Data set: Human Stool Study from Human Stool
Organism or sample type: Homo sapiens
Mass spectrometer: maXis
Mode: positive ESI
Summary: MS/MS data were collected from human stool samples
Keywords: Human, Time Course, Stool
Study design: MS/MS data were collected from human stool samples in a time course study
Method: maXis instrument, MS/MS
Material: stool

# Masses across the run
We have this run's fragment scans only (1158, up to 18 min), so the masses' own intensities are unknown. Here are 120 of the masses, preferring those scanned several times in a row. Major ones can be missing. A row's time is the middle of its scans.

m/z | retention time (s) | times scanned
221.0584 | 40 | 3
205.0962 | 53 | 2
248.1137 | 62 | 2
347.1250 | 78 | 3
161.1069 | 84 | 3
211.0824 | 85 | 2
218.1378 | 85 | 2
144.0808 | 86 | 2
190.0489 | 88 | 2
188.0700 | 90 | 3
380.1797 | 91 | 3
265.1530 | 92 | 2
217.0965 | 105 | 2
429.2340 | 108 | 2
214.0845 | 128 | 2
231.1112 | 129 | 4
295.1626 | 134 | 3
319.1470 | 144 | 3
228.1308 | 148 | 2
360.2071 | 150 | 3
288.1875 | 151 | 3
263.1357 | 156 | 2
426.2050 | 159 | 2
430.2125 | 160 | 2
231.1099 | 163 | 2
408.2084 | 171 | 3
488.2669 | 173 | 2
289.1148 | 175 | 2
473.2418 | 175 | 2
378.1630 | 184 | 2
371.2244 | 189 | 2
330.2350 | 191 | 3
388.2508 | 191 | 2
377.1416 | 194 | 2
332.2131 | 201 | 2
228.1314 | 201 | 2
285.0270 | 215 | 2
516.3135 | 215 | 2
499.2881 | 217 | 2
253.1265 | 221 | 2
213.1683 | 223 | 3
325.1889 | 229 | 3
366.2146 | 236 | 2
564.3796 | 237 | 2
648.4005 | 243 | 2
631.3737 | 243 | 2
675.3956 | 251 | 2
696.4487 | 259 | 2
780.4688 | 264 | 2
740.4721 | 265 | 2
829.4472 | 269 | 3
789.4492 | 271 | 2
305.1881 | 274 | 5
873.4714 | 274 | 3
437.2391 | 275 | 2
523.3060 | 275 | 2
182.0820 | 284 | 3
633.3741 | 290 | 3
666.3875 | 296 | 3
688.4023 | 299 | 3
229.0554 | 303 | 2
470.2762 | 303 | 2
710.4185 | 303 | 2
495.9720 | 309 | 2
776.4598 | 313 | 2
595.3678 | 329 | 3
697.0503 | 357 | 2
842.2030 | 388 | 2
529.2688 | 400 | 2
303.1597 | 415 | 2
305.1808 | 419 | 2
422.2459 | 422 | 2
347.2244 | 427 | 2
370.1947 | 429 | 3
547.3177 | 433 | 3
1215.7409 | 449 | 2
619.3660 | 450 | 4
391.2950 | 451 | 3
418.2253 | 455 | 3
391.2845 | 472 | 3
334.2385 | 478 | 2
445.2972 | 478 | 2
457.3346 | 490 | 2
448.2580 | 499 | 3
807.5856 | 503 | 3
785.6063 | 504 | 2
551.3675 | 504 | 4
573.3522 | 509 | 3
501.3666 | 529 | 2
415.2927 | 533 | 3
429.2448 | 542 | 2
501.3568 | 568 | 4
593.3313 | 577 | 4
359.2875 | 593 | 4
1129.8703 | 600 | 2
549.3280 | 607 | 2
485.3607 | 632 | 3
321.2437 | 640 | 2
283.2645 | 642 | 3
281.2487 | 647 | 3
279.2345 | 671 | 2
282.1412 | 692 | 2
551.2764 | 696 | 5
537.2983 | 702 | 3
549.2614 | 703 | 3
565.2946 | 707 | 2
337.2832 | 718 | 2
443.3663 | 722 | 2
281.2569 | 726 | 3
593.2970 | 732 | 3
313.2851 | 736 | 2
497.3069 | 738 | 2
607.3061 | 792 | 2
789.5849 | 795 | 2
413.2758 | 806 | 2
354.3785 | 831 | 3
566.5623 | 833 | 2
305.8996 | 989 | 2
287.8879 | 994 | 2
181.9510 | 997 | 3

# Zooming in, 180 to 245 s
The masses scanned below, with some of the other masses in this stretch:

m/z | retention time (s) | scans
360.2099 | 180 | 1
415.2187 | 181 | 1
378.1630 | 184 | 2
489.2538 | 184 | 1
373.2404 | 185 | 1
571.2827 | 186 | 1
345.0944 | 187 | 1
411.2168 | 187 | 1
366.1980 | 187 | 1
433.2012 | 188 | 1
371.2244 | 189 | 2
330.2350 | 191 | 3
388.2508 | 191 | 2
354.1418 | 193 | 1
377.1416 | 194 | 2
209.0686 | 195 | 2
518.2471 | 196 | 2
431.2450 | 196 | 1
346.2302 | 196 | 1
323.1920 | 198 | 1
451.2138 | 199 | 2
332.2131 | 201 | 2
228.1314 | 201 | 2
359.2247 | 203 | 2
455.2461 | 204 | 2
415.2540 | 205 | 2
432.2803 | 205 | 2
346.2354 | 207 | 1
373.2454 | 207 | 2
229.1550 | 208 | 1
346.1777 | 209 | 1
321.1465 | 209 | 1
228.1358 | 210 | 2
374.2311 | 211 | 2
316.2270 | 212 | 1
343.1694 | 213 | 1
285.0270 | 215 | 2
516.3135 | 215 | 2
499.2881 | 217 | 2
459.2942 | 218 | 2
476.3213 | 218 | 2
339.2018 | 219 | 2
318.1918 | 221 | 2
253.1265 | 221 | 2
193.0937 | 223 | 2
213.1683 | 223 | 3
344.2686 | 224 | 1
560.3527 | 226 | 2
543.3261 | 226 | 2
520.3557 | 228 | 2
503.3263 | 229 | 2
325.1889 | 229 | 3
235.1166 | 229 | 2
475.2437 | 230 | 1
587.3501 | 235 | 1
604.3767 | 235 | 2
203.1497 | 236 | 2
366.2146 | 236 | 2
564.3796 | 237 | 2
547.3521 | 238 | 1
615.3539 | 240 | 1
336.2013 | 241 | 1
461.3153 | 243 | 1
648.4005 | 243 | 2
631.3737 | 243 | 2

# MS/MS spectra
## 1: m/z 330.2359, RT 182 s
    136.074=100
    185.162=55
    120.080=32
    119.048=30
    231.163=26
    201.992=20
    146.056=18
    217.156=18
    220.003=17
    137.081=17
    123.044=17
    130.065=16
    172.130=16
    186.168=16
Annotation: Tentative composition C16H32N3O4+. This scan alone may not settle the call.

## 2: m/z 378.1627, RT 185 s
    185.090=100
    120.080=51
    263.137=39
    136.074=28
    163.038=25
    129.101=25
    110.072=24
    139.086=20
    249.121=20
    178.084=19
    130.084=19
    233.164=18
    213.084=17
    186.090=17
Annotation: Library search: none. Formula: undetermined. Neutral losses: C5H7NO3 to 249.121.

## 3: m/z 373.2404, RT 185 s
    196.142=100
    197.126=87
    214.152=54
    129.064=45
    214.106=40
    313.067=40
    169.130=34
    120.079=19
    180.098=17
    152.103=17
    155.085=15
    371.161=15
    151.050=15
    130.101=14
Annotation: Ion C17H33N4O5+, likely [M+H]+ of C17H32N4O5; structure open. This scan alone may not settle the call. Confidence 0.74.
Peak formulas, by exact mass:
m/z 151.050 C7H7N2O2+
m/z 152.103 C4H14N3O3+
m/z 155.085 C12H11+
m/z 180.098 C5H14N3O4+

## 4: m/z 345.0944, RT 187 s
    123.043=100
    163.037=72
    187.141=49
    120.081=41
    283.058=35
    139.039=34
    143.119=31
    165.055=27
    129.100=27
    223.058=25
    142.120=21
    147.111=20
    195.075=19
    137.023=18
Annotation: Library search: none. Formula candidates: C14H21N2O4S2+, score 0.21.

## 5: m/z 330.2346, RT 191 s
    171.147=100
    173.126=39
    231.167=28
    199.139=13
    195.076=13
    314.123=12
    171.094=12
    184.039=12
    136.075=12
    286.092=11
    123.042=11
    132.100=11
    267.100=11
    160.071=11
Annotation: Tentative composition C16H32N3O4+. This scan alone may not settle the call. Some main peaks are unassigned, so the spectrum may be mixed.

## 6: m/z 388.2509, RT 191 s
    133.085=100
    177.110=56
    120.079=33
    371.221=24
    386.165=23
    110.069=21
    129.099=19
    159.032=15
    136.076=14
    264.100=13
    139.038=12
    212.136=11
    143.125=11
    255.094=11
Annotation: The ion is C16H38NO9+. This scan alone may not settle the call.

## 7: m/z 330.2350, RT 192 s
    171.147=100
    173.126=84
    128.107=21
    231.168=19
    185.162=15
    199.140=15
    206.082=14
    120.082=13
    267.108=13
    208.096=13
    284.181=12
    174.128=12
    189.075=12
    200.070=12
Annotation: Tentative composition C16H32N3O4+. This scan alone may not settle the call. Some main peaks are unassigned, so the spectrum may be mixed.

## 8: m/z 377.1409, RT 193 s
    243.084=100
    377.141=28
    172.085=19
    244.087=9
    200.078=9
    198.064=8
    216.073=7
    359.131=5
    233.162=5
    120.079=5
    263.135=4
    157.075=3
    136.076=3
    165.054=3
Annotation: [M+H]+ of C17H20N4O6; best candidate, uncertain: Riboflavin, Cc1cc2nc3c(=O)[nH]c(=O)nc-3n(CC(O)C(O)C(O)CO)c2cc1C. Confidence 0.67. Likely class: Pteridines and derivatives. This scan alone may not settle the call.
Chance of each structure for C17H20N4O6 [M+H]+:
Riboflavin, Cc1cc2nc3c(=O)[nH]c(=O)nc-3n(CC(O)C(O)C(O)CO)c2cc1C (67%)
Cc1cc2nc(-c3nnco3)c(=O)n(CC(O)C(O)C(O)CO)c2cc1C (7%)
Cc1cc2nc3[nH]c(=O)n(CC(O)C(O)C(O)CO)c(=O)c3nc2cc1C (4%)
something else (22%)
Peak formulas, by exact mass:
m/z 120.079 C8H10N+
m/z 243.084 C11H15O6+
m/z 359.131 C17H19N4O5+

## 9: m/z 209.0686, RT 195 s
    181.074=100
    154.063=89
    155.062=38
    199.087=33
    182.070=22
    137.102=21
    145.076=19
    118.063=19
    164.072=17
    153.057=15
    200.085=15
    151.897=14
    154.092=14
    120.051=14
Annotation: Tentative composition C13H9N2O+. This scan alone may not settle the call. Some main peaks are unassigned, so the spectrum may be mixed.

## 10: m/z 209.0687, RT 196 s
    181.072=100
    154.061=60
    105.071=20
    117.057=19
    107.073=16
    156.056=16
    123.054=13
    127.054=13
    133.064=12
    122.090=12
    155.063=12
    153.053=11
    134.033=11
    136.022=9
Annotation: Tentative composition C13H9N2O+. This scan alone may not settle the call.

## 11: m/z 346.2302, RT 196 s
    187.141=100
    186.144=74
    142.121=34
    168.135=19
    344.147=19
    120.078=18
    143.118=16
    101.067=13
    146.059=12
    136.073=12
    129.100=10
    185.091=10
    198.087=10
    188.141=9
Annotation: The ion is C16H32N3O5+. This scan alone may not settle the call. Some main peaks are unassigned, so the spectrum may be mixed.

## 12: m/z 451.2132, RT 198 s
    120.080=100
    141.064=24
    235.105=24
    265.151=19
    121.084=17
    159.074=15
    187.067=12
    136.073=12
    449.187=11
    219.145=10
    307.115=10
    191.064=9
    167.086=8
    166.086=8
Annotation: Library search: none. Formula: undetermined.

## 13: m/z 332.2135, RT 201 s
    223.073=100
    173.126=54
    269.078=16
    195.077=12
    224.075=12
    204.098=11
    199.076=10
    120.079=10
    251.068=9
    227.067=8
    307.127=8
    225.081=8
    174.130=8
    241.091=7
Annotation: Tentative composition C15H30N3O5+. This scan alone may not settle the call. Some main peaks are unassigned, so the spectrum may be mixed.

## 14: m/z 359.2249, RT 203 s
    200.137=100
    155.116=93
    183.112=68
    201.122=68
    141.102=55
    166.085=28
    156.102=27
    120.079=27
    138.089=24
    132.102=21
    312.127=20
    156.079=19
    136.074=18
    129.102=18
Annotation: Ion C16H31N4O5+, likely [M+H]+ of C16H30N4O5; structure open. This scan alone may not settle the call. Confidence 0.76.
Peak formulas, by exact mass:
m/z 120.079 C8H10N+
m/z 129.102 C6H13N2O+
m/z 132.102 C6H14NO2+
m/z 138.089 C3H12N3O3+
m/z 141.102 C7H13N2O+
m/z 155.116 C8H15N2O+
m/z 156.079 C11H10N+
m/z 156.102 C8H14NO2+
m/z 183.112 C9H15N2O2+
m/z 201.122 C9H17N2O3+

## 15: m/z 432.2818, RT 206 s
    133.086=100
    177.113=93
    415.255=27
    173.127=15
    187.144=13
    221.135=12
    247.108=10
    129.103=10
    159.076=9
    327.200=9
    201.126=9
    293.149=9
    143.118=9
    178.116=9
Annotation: Likely Nonaethylene glycol, OCCOCCOCCOCCOCCOCCOCCOCCOCCO (C18H38O10, [M+NH4]+). Confidence 0.83. Likely class: Organooxygen compounds. This scan alone may not settle the call.
Chance of each structure for C18H38O10 [M+NH4]+:
Nonaethylene glycol, OCCOCCOCCOCCOCCOCCOCCOCCOCCO (83%)
something else (17%)
Peak formulas, by exact mass:
m/z 133.086 C6H13O3+ (*CCOCCOCCO)
m/z 177.113 C8H17O4+ (*CCOCCOCCOCCO)
m/z 201.126 C14H17O+
m/z 221.135 C17H17+
m/z 327.200 C14H31O8+ (*OCCOCCOCCOCCOCCOCCOCCO)
m/z 415.255 C18H39O10+

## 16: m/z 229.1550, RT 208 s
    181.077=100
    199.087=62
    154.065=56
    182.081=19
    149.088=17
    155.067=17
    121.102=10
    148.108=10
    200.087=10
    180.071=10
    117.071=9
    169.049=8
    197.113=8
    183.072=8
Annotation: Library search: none. Formula: undetermined. Low-mass fragments fit 121.102 C9H13+.

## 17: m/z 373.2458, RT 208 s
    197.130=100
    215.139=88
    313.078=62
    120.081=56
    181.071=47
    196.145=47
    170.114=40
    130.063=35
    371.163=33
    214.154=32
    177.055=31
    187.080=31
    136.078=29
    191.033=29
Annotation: Ion C17H33N4O5+, likely [M+H]+ of C17H32N4O5; structure open. This scan alone may not settle the call. Confidence 0.81.
Peak formulas, by exact mass:
m/z 120.081 C8H10N+
m/z 177.055 C10H9O3+
m/z 181.071 C7H9N4O2+
m/z 196.145 C10H18N3O+
m/z 197.130 C10H17N2O2+
m/z 214.154 C10H20N3O2+
m/z 215.139 C10H19N2O3+

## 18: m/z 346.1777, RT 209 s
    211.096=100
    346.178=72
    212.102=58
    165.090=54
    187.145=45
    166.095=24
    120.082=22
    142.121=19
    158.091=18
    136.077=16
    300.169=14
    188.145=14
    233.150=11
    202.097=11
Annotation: Tentative composition C21H25NNaO2+. Another ion of the same compound would help confirm this. Confidence 0.61.
Peak formulas, by exact mass:
m/z 120.082 C8H10N+
m/z 136.077 C8H10NO+
m/z 188.145 C13H18N+
m/z 300.169 C20H23NNa+
m/z 346.178 C21H25NNaO2+ (precursor)

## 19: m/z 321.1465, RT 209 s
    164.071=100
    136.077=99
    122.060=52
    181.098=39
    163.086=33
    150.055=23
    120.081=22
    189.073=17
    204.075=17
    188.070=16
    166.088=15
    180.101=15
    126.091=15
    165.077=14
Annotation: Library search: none. Formula candidates: C13H25N2O5S+, score 0.12.

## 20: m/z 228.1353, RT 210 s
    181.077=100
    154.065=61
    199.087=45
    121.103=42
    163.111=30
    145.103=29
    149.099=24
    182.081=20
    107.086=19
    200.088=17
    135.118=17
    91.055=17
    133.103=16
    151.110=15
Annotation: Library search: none. Formula: undetermined. Low-mass fragments fit 135.118 C10H15+, 107.086 C8H11+.

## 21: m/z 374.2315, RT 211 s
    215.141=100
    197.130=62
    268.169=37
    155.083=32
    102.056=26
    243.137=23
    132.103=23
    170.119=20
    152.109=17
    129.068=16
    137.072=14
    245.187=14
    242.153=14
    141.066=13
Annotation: Ion C17H32N3O6+, likely [M+H]+ of C17H31N3O6; structure open. This scan alone may not settle the call. Confidence 0.79.
Peak formulas, by exact mass:
m/z 102.056 C4H8NO2+
m/z 129.068 C5H9N2O2+
m/z 132.103 C6H14NO2+
m/z 137.072 C7H9N2O+
m/z 141.066 C6H9N2O2+
m/z 155.083 C7H11N2O2+
m/z 170.119 C9H16NO2+
m/z 242.153 C16H20NO+
m/z 245.187 C12H25N2O3+

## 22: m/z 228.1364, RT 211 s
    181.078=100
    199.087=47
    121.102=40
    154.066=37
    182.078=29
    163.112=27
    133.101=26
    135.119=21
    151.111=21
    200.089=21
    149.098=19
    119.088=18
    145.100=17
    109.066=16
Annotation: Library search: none. Formula: undetermined. Low-mass fragments fit 135.119 C10H15+, 121.102 C9H13+.

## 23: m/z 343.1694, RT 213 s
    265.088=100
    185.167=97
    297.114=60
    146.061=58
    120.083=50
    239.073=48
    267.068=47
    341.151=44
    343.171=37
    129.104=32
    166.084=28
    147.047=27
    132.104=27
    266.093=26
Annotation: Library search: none. Formula: undetermined. Low-mass fragments fit 132.104 C6H14NO2+.

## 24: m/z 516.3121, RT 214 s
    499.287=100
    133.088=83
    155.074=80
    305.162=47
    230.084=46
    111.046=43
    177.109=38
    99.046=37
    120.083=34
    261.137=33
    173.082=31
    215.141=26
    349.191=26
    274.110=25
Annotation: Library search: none. Formula: undetermined. Neutral losses: NH3 to 499.287.

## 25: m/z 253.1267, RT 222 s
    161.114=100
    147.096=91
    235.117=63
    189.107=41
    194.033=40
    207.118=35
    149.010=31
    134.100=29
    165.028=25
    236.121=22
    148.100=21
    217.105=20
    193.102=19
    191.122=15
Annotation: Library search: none. Formula: undetermined. Neutral losses: H2O to 235.117, 2 H2O to 217.105.

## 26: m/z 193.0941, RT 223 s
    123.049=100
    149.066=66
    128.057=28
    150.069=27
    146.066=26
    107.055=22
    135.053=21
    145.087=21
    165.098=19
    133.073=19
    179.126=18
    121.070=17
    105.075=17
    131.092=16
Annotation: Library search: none. Formula: undetermined. Neutral losses: CO to 165.098, C2H4O2 to 133.073.

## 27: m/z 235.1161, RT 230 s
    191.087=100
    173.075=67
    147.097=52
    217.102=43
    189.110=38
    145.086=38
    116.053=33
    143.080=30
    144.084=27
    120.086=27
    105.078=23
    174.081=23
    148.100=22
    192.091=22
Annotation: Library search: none. Formula: undetermined. Neutral losses: CH2O2 to 189.110.

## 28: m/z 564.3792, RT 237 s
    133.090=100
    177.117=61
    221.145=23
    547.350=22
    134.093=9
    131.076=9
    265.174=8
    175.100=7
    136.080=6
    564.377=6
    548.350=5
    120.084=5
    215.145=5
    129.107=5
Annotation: Tentative composition C28H54NO10+. This spectrum alone may not be enough to confirm it. Confidence 0.68.
Peak formulas, by exact mass:
m/z 215.145 C15H19O+
m/z 547.350 C28H51O10+
m/z 548.350 C27H50NO10+
m/z 564.377 C28H54NO10+ (precursor)

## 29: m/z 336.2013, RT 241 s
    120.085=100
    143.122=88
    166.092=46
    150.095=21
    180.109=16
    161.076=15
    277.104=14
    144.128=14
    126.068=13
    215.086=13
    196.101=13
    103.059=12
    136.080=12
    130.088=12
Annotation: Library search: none. Formula: undetermined. Low-mass fragments fit 130.088 C6H12NO2+.

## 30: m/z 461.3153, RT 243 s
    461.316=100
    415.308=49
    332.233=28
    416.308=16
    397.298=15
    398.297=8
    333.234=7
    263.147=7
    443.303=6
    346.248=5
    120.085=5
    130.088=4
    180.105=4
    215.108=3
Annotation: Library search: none. Formula candidates: C22H45N4O4S+, score 0.37. Neutral losses: H2O to 443.303, CH2O2 to 415.308, CH2O2 + H2O to 397.298.

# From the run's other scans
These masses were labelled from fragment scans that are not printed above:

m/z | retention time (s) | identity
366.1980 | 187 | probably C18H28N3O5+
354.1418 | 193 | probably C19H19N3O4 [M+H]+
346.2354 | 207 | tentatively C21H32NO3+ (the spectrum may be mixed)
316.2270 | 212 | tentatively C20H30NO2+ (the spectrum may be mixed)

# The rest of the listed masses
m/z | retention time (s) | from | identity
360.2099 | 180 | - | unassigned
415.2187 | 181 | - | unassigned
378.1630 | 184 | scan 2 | unassigned
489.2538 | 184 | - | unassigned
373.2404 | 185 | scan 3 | probably C17H32N4O5 [M+H]+
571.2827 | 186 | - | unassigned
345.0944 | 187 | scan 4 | unassigned
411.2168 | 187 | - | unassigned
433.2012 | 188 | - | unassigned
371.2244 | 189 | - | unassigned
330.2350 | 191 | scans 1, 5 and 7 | tentatively C16H32N3O4+
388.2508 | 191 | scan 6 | probably C16H38NO9+
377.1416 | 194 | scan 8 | tentatively Riboflavin, C17H20N4O6 [M+H]+
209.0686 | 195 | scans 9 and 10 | tentatively C13H9N2O+ (the spectrum may be mixed)
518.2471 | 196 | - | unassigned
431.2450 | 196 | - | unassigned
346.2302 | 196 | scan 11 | probably C16H32N3O5+ (the spectrum may be mixed)
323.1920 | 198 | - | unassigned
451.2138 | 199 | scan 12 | unassigned
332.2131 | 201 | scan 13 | tentatively C15H30N3O5+ (the spectrum may be mixed)
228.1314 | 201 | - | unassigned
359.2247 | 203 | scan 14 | probably C16H30N4O5 [M+H]+
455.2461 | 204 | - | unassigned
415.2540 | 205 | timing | probably [M+H]+ of the molecule that gives 432.2803 (likely Nonaethylene glycol), usually a lab contaminant
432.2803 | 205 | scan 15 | likely Nonaethylene glycol, C18H38O10 [M+NH4]+, usually a lab contaminant
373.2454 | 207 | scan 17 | probably C17H32N4O5 [M+H]+
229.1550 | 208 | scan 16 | unassigned
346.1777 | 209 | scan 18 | tentatively C21H25NNaO2+
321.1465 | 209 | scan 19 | unassigned
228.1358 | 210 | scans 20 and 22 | unassigned
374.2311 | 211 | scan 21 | probably C17H31N3O6 [M+H]+
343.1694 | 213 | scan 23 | unassigned
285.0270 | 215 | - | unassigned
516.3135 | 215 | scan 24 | unassigned
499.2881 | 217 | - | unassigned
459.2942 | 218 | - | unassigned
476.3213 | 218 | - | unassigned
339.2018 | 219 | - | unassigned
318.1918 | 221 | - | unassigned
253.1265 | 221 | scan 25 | unassigned
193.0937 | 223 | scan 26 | unassigned
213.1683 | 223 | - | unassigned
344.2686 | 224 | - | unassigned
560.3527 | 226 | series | likely an ethoxylated polymer, one of a series with steps of C2H4O
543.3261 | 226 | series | likely an ethoxylated polymer, one of a series with steps of C2H4O
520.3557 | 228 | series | likely an ethoxylated polymer, one of a series with steps of C2H4O
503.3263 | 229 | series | likely an ethoxylated polymer, one of a series with steps of C2H4O
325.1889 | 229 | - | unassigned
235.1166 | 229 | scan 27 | unassigned
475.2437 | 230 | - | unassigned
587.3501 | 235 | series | likely an ethoxylated polymer, one of a series with steps of C2H4O
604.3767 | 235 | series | likely an ethoxylated polymer, one of a series with steps of C2H4O
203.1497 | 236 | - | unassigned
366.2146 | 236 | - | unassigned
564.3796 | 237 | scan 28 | tentatively C28H54NO10+, in a PEG-type series, so probably a contaminant
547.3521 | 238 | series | likely an ethoxylated polymer, one of a series with steps of C2H4O
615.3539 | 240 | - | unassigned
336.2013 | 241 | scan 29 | unassigned
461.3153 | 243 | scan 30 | unassigned
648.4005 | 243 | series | likely an ethoxylated polymer, one of a series with steps of C2H4O
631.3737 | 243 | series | likely an ethoxylated polymer, one of a series with steps of C2H4O

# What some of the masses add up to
- At 205 s, 2 masses probably come from one molecule, likely Nonaethylene glycol (C18H38O10), usually a lab contaminant: 432.2803 [M+NH4]+ and 415.2540 [M+H]+.